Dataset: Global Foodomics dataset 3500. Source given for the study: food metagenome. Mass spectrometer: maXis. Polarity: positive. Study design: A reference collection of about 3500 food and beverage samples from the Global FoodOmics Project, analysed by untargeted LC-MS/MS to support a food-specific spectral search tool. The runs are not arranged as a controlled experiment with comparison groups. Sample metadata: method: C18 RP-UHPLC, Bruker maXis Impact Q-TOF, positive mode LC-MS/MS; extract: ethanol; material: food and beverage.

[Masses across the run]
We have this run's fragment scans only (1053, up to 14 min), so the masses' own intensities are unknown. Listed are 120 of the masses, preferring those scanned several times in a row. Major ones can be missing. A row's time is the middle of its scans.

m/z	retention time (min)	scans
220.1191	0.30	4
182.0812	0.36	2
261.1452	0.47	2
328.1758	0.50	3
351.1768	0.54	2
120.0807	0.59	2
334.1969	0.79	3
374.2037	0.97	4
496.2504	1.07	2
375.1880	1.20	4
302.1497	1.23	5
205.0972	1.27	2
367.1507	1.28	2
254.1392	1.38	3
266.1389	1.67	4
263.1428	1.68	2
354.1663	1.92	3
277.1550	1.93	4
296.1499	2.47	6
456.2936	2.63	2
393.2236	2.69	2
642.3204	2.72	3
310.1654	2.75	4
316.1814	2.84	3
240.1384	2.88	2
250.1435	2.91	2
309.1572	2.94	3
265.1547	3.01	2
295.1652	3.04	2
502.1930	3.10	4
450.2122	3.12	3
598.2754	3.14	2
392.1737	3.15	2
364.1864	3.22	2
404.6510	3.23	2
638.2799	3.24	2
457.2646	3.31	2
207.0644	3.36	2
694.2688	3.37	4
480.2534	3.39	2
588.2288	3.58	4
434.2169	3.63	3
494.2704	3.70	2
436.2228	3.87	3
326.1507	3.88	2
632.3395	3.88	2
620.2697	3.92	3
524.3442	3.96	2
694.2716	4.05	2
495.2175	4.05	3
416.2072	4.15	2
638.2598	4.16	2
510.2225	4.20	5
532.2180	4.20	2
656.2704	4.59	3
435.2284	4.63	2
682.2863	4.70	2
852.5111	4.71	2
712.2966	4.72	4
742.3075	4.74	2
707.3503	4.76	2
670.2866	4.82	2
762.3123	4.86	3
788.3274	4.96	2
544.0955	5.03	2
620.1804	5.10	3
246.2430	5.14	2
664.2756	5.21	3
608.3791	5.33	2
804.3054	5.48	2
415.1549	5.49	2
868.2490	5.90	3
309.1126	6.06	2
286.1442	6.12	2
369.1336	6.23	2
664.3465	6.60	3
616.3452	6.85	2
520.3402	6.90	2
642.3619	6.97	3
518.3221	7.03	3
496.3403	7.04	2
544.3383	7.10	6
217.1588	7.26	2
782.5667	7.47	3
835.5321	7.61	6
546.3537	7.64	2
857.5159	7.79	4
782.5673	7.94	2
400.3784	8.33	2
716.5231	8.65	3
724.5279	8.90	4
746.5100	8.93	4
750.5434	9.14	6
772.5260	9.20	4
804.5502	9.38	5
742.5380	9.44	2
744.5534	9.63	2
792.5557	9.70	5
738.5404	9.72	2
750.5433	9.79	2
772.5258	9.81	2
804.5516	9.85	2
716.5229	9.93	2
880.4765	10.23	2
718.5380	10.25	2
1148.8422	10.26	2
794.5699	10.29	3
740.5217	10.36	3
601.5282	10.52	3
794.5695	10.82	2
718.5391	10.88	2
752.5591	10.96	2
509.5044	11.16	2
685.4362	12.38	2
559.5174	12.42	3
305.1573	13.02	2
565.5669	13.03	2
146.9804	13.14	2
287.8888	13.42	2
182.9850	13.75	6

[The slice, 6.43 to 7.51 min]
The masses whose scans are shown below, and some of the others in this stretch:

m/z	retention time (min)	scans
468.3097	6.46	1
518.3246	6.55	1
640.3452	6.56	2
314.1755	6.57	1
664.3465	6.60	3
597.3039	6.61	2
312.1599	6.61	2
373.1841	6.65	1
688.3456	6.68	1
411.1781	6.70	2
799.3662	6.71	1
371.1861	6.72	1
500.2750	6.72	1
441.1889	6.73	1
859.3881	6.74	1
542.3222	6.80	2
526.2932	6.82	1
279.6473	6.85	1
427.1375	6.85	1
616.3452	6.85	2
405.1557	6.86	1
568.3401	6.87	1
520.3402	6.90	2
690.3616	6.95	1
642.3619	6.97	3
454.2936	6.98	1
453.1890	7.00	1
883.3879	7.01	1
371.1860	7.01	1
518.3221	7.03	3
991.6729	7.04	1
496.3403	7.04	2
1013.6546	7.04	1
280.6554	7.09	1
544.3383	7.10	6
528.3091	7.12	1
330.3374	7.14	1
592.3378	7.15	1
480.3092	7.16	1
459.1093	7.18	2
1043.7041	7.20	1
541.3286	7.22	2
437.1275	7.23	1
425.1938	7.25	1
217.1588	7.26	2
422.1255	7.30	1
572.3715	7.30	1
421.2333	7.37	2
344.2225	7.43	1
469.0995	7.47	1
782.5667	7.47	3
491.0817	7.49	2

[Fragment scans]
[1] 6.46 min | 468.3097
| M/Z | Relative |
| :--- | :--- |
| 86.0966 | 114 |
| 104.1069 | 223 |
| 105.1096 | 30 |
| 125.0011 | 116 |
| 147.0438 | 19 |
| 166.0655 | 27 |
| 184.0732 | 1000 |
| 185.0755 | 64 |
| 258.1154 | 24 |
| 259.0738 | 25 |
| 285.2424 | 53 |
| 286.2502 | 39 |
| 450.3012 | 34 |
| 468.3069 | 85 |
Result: lysophosphatidylcholine; LPC 14:0; C22H46NO7P; [M+H]+. Branching and the place of the chain on the backbone are not determined.
Peaks:
  468.3069 = C22H47NO7P+ precursor
  285.2424 = C17H33O3+
  184.0732 = C5H15NO4P+
  104.1069 = C5H14NO+
  86.0966 = C5H12N+

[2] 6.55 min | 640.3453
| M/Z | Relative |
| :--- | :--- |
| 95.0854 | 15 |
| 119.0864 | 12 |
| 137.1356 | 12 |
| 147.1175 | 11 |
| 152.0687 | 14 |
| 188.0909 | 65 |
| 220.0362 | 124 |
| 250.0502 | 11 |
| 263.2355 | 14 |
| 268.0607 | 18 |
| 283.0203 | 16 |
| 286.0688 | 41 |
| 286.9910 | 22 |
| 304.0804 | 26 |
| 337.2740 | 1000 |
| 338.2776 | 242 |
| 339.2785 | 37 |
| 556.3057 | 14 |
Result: The ion is C29H55NO12P+.
Peaks:
  337.2740 = C21H37O3+
  286.0688 = C8H17NO8P+
  220.0362 = C7H11NO5P+
  188.0909 = C8H14NO4+

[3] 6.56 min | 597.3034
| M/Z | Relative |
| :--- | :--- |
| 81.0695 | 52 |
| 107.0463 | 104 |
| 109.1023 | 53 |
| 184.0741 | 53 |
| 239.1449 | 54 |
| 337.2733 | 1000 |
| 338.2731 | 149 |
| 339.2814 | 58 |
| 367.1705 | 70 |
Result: A weak lead: LPI 18:2, C27H49O12P, [M+H]+.
Peaks:
  337.2733 = C21H37O3+
  81.0695 = C6H9+

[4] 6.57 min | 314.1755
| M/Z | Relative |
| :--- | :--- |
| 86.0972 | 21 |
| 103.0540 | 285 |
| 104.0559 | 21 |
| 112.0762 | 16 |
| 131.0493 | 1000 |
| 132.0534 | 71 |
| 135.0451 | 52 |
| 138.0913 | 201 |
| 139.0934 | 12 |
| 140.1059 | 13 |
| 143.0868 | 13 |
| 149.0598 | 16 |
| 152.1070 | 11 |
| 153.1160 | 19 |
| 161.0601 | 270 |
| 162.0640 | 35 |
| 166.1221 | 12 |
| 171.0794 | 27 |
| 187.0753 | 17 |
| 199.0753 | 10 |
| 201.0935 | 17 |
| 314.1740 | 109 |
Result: The ion is C19H24NO3+. Likely class: Benzodioxoles.
Peaks:
  314.1740 = C19H24NO3+ precursor
  161.0601 = C10H9O2+
  138.0913 = C8H12NO+
  131.0493 = C9H7O+
  103.0540 = C8H7+

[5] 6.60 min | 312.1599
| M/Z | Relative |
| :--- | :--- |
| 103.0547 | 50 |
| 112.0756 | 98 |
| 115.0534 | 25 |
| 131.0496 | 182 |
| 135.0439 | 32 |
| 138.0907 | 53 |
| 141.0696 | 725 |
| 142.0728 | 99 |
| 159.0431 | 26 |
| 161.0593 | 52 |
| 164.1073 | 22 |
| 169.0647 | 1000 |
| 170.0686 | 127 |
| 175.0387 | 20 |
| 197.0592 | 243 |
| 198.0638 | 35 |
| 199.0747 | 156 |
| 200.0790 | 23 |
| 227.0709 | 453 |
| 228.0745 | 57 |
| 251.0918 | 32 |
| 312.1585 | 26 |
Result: The ion is C19H22NO3+. Likely class: Benzodioxoles.
Peaks:
  312.1585 = C19H22NO3+ precursor
  227.0709 = C14H11O3+ (C5H11N lost)
  199.0747 = C13H11O2+
  197.0592 = C13H9O2+
  169.0647 = C12H9O+
  161.0593 = C10H9O2+
  141.0696 = C11H9+
  138.0907 = C8H12NO+
  131.0496 = C9H7O+
  112.0756 = C6H10NO+
  103.0547 = C8H7+

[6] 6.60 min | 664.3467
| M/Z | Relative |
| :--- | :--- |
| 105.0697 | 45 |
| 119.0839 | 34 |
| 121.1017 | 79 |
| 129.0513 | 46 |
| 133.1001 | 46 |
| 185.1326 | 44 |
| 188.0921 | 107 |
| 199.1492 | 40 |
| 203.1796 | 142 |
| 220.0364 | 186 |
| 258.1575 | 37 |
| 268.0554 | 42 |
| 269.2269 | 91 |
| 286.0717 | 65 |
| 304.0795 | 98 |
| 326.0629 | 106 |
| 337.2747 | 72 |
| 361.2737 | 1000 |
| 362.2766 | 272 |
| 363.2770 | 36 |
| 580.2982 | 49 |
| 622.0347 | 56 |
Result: C31H55NO12P+; most likely C31H54NO12P as [M+H]+. No structure assigned.
Peaks:
  361.2737 = C23H37O3+
  337.2747 = C21H37O3+
  326.0629 = C10H17NO9P+
  304.0795 = C8H19NO9P+
  286.0717 = C15H12NO5+
  269.2269 = C20H29+
  220.0364 = C7H11NO5P+
  203.1796 = C15H23+
  188.0921 = C8H14NO4+
  185.1326 = C14H17+
  121.1017 = C9H13+
  105.0697 = C8H9+
Ranked candidates for C31H54NO12P [M+H]+:
  CCCCCC=CCC=CCC=CCC=CCCCC(=O)OC(CO)COP(=O)(O)OCCNCC1(O)OCC(O)C(O)C1O (in silico), p=0.15
  CCCCCC=CCC=CCC=CCC=CCCCC(=O)OCC(O)COP(=O)(O)OCCNCC1(O)OCC(O)C(O)C1O (in silico), p=0.06
  none of these, p=0.79

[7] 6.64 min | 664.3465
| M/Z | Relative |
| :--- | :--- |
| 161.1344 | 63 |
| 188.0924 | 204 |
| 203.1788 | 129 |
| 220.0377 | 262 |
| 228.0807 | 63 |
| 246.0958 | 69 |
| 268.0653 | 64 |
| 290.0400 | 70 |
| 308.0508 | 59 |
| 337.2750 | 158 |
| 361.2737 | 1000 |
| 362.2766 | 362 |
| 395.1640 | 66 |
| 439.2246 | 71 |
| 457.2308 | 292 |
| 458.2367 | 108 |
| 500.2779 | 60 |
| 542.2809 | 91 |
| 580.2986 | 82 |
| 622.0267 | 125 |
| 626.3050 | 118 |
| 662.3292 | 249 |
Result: C31H55NO12P+; most likely C31H54NO12P as [M+H]+. No structure assigned.
Peaks:
  500.2779 = C25H43NO7P+
  457.2308 = C22H35NO9+•
  439.2246 = C23H36O6P+
  361.2737 = C23H37O3+
  337.2750 = C21H37O3+
  268.0653 = C8H14NO9+
  228.0807 = C17H10N+
  220.0377 = C7H11NO5P+
  203.1788 = C15H23+
  188.0924 = C8H14NO4+
Ranked candidates for C31H54NO12P [M+H]+:
  CCCCCC=CCC=CCC=CCC=CCCCC(=O)OC(CO)COP(=O)(O)OCCNCC1(O)OCC(O)C(O)C1O (in silico), p=0.15
  CCCCCC=CCC=CCC=CCC=CCCCC(=O)OCC(O)COP(=O)(O)OCCNCC1(O)OCC(O)C(O)C1O (in silico), p=0.06
  none of these, p=0.79

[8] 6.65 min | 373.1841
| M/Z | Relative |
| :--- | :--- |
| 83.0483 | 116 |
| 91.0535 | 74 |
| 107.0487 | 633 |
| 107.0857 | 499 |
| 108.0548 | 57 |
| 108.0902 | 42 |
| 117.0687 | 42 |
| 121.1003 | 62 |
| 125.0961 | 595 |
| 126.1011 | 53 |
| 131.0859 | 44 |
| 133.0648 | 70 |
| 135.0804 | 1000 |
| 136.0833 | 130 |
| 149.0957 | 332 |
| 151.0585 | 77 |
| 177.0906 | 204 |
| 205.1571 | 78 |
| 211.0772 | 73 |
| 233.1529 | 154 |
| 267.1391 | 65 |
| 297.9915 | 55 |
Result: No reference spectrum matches. Candidate ion formulas, none certain: C16H30NaO8+ 0.09. By mass alone: 135.0804 C9H11O+, 125.0961 C8H13O+, 107.0857 C8H11+.

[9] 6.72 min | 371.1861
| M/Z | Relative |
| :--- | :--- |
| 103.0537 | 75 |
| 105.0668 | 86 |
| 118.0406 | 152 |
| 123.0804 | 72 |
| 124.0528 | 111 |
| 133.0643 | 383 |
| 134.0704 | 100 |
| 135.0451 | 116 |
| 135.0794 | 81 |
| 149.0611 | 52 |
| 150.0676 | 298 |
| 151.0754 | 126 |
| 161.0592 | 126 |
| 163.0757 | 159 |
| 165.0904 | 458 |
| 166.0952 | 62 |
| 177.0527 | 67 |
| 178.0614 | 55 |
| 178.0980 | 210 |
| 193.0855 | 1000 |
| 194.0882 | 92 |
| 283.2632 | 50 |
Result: Tentatively C=CCc1cc(OC)c(OC(C)C(O)c2ccc(OC)c(OC)c2)c(OC)c1 (C22H28O6, [M+H-H2O]+).
Peaks:
  193.0855 = C11H13O3+
  178.0980 = C11H14O2+•
  165.0904 = C10H13O2+
  163.0757 = C10H11O2+
  161.0592 = C10H9O2+
  151.0754 = C9H11O2+
  150.0676 = C9H10O2+•
  133.0643 = C9H9O+
  124.0528 = C7H8O2+•
  123.0804 = C8H11O+
  118.0406 = C8H6O+•
  103.0537 = C8H7+
Ranked candidates for C22H28O6 [M+H-H2O]+:
  C=CCc1cc(OC)c(OC(C)C(O)c2ccc(OC)c(OC)c2)c(OC)c1, p=0.55
  C=CCc1cc(OC)c(OC(C)C(OC)c2ccc(O)c(OC)c2)c(OC)c1, p=0.11
  none of these, p=0.34

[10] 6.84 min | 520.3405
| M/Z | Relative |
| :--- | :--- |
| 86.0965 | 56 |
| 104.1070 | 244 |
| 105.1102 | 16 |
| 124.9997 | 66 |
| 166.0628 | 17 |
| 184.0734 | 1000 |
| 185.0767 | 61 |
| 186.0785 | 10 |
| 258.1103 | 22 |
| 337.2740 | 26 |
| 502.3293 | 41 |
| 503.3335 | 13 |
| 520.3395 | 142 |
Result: Level 3: LPC 18:2 | C26H50NO7P | [M+H]+. The chain is known only by its carbons and double bonds.
Peaks:
  520.3395 = C26H51NO7P+ precursor
  502.3293 = C26H49NO6P+ (H2O lost)
  184.0734 = C5H15NO4P+
  124.9997 = C2H6O4P+
  104.1070 = C5H14NO+
  86.0965 = C5H12N+

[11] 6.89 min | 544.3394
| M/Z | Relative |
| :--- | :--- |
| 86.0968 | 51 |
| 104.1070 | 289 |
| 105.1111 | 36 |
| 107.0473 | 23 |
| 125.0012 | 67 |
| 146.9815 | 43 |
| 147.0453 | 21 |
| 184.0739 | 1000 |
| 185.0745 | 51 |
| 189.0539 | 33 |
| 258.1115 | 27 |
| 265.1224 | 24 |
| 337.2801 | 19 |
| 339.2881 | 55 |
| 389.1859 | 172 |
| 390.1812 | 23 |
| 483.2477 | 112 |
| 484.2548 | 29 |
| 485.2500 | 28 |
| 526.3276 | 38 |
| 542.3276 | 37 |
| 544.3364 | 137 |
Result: Probably LPC 20:4, C28H50NO7P, as [M+H]+.
Peaks:
  544.3364 = C28H51NO7P+ precursor
  339.2881 = C21H39O3+
  184.0739 = C5H15NO4P+
  104.1070 = C5H14NO+
  86.0968 = C5H12N+

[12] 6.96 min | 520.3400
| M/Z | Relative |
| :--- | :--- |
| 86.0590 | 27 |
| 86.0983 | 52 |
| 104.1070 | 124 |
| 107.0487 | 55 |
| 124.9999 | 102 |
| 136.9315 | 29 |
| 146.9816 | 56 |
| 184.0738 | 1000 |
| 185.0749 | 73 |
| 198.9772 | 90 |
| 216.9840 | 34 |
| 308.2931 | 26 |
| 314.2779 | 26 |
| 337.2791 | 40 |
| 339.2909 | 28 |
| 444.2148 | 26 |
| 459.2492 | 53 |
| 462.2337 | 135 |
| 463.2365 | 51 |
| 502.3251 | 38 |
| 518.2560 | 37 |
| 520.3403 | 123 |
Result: A weak lead: LPC 18:2, C26H50NO7P, [M+H]+. This scan alone may not settle the call.
Peaks:
  520.3403 = C26H51NO7P+ precursor
  184.0738 = C5H15NO4P+
  124.9999 = C2H6O4P+
  107.0487 = C7H7O+
  104.1070 = C5H14NO+

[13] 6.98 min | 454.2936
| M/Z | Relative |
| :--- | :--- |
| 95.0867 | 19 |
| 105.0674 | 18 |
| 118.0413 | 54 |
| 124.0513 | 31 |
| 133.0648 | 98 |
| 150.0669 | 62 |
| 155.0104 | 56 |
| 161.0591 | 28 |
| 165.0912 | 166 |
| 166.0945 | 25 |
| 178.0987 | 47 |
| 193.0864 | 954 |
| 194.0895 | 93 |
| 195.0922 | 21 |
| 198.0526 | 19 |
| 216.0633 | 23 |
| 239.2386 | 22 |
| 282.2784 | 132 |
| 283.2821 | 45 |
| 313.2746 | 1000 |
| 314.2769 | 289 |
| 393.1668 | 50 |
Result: LPE 16:0, C21H44NO7P, [M+H]+; lysophosphatidylethanolamine by its class-specific fragments.
Peaks:
  313.2746 = C19H37O3+
  282.2784 = C18H36NO+
  193.0864 = C11H13O3+
  165.0912 = C10H13O2+
  155.0104 = C3H8O5P+
  133.0648 = C9H9O+

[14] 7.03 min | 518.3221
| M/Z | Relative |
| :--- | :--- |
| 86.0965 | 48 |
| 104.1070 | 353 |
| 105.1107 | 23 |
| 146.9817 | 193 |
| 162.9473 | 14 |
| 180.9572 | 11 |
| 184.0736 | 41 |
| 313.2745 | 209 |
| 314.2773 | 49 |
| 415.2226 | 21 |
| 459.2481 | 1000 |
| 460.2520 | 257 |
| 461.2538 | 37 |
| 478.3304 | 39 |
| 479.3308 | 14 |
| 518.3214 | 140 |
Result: Tentative: LPC 16:0 (C24H50NO7P, [M+Na]+). The spectrum gives chain length, not branching or attachment site.
Peaks:
  518.3214 = C24H50NNaO7P+ precursor
  459.2481 = C21H41NaO7P+ (C3H9N lost)
  415.2226 = C19H37NaO6P+
  313.2745 = C19H37O3+
  146.9817 = C2H5NaO4P+
  104.1070 = C5H14NO+
  86.0965 = C5H12N+

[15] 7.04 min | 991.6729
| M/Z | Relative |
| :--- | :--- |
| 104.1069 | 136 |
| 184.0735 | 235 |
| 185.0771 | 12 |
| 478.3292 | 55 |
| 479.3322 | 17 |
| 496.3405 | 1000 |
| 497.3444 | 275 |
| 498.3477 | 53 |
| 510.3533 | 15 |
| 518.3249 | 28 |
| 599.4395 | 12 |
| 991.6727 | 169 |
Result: Elutes with scan 14, and together they fit one molecule, C24H50NO7P, as [M+Na]+ there and [2M+H]+ here. The ion is then C48H101N2O14P2+.
Peaks:
  991.6727 = C48H101N2O14P2+ precursor
  478.3292 = C24H49NO6P+
  184.0735 = C5H15NO4P+
  104.1069 = C5H14NO+

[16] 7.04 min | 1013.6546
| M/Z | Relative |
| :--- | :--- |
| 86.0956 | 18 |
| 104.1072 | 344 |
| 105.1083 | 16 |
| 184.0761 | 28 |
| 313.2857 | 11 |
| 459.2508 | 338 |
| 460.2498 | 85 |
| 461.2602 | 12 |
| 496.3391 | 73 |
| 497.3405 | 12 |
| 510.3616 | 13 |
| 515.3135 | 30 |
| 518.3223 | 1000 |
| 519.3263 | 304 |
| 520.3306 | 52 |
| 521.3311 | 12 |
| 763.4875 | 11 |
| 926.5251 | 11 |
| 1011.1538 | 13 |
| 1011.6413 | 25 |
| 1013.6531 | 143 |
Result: Comes out with scan 14, and together they fit one molecule, C24H50NO7P, as [M+Na]+ there and [2M+Na]+ here. The ion is then C48H100N2NaO14P2+.
Peaks:
  1013.6531 = C48H100N2NaO14P2+ precursor
  104.1072 = C5H14NO+

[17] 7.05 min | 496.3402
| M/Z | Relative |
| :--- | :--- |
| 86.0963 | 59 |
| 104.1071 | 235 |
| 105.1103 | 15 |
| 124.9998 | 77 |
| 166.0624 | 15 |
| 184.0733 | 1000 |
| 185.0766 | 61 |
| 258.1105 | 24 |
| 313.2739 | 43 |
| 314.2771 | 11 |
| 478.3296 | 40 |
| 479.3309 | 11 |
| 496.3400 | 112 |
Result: Comes out with scan 14, and together they fit one molecule, C24H50NO7P, as [M+Na]+ there and [M+H]+ here. Level 3: LPC 16:0 | C24H50NO7P | [M+H]+.
Peaks:
  496.3400 = C24H51NO7P+ precursor
  313.2739 = C19H37O3+
  184.0733 = C5H15NO4P+
  124.9998 = C2H6O4P+
  104.1071 = C5H14NO+
  86.0963 = C5H12N+

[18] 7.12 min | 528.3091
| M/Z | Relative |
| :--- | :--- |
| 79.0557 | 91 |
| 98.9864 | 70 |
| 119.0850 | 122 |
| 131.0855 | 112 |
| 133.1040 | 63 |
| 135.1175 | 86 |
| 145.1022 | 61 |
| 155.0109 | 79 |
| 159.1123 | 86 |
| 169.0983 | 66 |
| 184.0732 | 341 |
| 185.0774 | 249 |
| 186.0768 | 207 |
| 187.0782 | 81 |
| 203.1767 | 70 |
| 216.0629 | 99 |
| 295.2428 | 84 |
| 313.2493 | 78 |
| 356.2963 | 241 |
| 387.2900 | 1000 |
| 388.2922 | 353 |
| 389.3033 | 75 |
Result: The ion is C27H47NO7P+. Likely class: Glycerophospholipids.
Peaks:
  387.2900 = C25H39O3+
  295.2428 = C22H31+
  216.0629 = C5H15NO6P+
  186.0768 = C8H12NO4+
  184.0732 = C5H15NO4P+
  169.0983 = C6H18O3P+
  155.0109 = C3H8O5P+
  135.1175 = C10H15+
  131.0855 = C10H11+
  119.0850 = C9H11+

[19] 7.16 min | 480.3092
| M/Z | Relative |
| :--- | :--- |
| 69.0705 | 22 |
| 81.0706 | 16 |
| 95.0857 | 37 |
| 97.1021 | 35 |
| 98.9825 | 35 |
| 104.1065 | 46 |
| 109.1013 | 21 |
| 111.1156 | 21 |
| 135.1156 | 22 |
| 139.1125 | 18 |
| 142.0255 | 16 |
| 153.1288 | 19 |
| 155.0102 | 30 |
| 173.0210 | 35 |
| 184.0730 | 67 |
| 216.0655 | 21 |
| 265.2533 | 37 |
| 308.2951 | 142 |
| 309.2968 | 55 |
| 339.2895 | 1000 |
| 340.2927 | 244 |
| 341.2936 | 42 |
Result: The ion is C23H47NO7P+. Likely class: Glycerophospholipids.
Peaks:
  339.2895 = C21H39O3+
  308.2951 = C20H38NO+
  184.0730 = C5H15NO4P+
  104.1065 = C5H14NO+

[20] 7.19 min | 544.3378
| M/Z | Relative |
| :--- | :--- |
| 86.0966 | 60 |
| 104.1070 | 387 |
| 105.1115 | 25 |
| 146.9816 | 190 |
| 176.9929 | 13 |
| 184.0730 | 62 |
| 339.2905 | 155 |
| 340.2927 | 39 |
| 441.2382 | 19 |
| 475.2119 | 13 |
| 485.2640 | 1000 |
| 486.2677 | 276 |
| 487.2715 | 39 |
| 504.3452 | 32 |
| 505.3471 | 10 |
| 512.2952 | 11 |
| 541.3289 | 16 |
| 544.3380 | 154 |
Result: C26H52NO7P, [M+Na]+: LPC 18:1 or an isomer (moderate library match).
Peaks:
  544.3380 = C26H52NNaO7P+ precursor
  485.2640 = C23H43NaO7P+ (C3H9N lost)
  441.2382 = C21H39NaO6P+
  339.2905 = C21H39O3+
  146.9816 = C2H5NaO4P+
  104.1070 = C5H14NO+
  86.0966 = C5H12N+

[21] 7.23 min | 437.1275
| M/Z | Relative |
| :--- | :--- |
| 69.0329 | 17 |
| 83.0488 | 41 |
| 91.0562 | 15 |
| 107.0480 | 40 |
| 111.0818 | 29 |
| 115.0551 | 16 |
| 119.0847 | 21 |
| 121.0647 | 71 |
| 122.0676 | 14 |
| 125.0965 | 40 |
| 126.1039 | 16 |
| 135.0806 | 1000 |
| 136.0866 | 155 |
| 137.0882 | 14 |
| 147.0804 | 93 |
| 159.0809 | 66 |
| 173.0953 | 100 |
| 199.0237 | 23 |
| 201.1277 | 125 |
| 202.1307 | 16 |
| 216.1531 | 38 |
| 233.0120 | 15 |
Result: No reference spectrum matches. No formula scored well. By mass alone: 135.0806 C9H11O+, 121.0647 C8H9O+.

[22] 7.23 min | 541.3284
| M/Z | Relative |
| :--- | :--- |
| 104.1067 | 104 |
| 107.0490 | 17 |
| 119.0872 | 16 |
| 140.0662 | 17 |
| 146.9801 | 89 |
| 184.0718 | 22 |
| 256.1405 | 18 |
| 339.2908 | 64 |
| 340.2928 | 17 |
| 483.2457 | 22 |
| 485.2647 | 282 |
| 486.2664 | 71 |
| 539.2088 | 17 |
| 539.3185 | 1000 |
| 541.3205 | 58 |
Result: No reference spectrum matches. No formula scored well. Neutral losses: C4H8 to 485.2647. By mass alone: 104.1067 C5H14NO+.

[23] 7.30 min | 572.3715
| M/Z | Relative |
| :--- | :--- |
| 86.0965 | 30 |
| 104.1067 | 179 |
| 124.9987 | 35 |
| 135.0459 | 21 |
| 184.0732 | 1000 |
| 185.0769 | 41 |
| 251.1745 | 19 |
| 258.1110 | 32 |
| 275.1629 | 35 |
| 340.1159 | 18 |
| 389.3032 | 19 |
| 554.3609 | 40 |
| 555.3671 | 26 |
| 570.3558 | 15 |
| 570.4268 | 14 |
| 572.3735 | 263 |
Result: Fragments are those of a lysophosphatidylcholine. Mass fits LPC 22:4, C30H54NO7P, as [M+H]+.
Peaks:
  572.3735 = C30H55NO7P+ precursor
  554.3609 = C30H53NO6P+ (H2O lost)
  184.0732 = C5H15NO4P+
  104.1067 = C5H14NO+

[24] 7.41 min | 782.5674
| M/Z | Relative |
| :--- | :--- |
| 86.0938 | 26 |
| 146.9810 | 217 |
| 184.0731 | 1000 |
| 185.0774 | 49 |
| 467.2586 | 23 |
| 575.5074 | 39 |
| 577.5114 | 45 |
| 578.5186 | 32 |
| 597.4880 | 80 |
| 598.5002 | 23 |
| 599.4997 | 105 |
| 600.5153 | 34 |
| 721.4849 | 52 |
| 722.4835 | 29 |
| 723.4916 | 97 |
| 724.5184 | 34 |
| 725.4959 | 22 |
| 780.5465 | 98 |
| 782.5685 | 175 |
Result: Best ion formula, uncertain: C42H82NNaO8P+.
Peaks:
  782.5685 = C42H82NNaO8P+ precursor
  723.4916 = C39H73NaO8P+ (C3H9N lost)
  599.4997 = C37H68NaO4+
  597.4880 = C39H65O4+
  146.9810 = C2H5NaO4P+

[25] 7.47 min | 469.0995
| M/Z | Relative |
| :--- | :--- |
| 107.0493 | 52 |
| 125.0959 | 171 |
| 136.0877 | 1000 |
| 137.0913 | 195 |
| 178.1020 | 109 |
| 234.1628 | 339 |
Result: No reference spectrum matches. No formula scored well. By mass alone: 125.0959 C8H13O+, 107.0493 C7H7O+.

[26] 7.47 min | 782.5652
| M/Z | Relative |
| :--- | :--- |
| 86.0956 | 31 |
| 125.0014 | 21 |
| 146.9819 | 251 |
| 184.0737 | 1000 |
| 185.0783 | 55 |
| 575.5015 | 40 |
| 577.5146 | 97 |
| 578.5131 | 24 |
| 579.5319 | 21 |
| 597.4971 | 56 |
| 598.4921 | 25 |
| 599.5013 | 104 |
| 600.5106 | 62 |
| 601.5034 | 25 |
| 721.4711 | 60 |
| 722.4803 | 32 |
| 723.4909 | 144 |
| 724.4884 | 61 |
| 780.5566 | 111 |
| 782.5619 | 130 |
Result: Best ion formula, uncertain: C44H81NO8P+.
Peaks:
  724.4884 = C40H71NO8P+ (C4H10 lost)
  600.5106 = C35H71NO4P+
  599.5013 = C39H67O4+
  575.5015 = C37H67O4+
  184.0737 = C5H15NO4P+

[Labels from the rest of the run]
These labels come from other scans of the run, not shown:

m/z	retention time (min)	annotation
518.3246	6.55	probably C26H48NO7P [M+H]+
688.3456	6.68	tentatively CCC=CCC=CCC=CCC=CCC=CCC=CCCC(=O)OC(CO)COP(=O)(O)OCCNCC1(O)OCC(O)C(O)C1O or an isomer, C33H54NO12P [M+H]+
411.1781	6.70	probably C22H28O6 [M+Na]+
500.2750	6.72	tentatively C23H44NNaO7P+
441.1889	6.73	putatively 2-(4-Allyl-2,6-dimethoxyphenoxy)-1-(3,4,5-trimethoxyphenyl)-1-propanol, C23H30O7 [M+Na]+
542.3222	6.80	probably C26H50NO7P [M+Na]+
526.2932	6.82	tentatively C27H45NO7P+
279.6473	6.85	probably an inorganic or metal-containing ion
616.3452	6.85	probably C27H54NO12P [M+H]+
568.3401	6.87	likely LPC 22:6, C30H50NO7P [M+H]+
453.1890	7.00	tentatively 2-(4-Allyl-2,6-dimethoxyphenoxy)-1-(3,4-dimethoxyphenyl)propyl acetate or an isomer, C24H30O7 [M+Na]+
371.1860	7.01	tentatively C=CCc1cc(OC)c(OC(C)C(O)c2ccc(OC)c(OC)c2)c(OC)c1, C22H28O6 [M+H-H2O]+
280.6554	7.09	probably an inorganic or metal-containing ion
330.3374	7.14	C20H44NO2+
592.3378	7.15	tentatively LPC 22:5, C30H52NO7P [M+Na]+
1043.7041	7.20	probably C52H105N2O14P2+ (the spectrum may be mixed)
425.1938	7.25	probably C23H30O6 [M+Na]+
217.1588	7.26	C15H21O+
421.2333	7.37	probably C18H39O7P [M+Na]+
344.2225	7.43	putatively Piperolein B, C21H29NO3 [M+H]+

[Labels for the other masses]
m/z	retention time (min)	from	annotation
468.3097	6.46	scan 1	LPC 14:0, C22H46NO7P [M+H]+
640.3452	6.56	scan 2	C29H55NO12P+
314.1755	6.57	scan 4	C19H24NO3+
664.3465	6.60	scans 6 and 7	probably C31H54NO12P [M+H]+
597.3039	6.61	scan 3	tentatively LPI 18:2, C27H49O12P [M+H]+
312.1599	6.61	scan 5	C19H22NO3+
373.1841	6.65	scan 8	no label
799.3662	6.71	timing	probably [2M+Na]+ of the molecule that gives 371.1861 (C22H28O6)
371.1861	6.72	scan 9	tentatively C=CCc1cc(OC)c(OC(C)C(O)c2ccc(OC)c(OC)c2)c(OC)c1, C22H28O6 [M+H-H2O]+
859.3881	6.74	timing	probably [2M+Na]+ of the molecule that gives 441.1889 (C23H30O7)
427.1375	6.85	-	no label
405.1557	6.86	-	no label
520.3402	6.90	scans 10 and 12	LPC 18:2, C26H50NO7P [M+H]+
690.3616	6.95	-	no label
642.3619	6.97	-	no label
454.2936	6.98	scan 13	LPE 16:0, C21H44NO7P [M+H]+
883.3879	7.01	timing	probably [2M+Na]+ of the molecule that gives 453.1890 (C24H30O7)
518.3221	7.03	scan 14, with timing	probably [M+Na]+ of the molecule that gives 496.3403 (LPC 16:0)
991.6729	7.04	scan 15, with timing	probably [2M+H]+ of the molecule that gives 496.3403 (LPC 16:0)
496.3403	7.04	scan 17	LPC 16:0, C24H50NO7P [M+H]+
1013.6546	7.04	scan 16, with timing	probably [2M+Na]+ of the molecule that gives 496.3403 (LPC 16:0)
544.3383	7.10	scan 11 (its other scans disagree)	likely LPC 20:4, C28H50NO7P [M+H]+
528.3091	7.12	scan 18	C27H47NO7P+
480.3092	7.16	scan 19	C23H47NO7P+
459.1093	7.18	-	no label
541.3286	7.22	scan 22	no label
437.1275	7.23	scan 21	no label
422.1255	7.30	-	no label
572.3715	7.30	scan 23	LPC 22:4, C30H54NO7P [M+H]+
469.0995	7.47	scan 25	no label
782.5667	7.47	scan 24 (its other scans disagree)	tentatively C42H82NNaO8P+
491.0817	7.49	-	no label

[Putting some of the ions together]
- At 6.72 min, 2 masses probably come from one molecule, tentatively C=CCc1cc(OC)c(OC(C)C(O)c2ccc(OC)c(OC)c2)c(OC)c1 (C22H28O6): 371.1861 [M+H-H2O]+ and 799.3662 [2M+Na]+.
- At 6.73 min, 2 masses probably come from one molecule, putatively 2-(4-Allyl-2,6-dimethoxyphenoxy)-1-(3,4,5-trimethoxyphenyl)-1-propanol (C23H30O7): 441.1889 [M+Na]+ and 859.3881 [2M+Na]+.
- At 7.00 min, 2 masses probably come from one molecule, tentatively 2-(4-Allyl-2,6-dimethoxyphenoxy)-1-(3,4-dimethoxyphenyl)propyl acetate or an isomer (C24H30O7): 453.1890 [M+Na]+ and 883.3879 [2M+Na]+.
- At 7.04 min, 4 masses probably come from one molecule, LPC 16:0 (C24H50NO7P): 496.3403 [M+H]+, 518.3221 [M+Na]+, 991.6729 [2M+H]+ and 1013.6546 [2M+Na]+.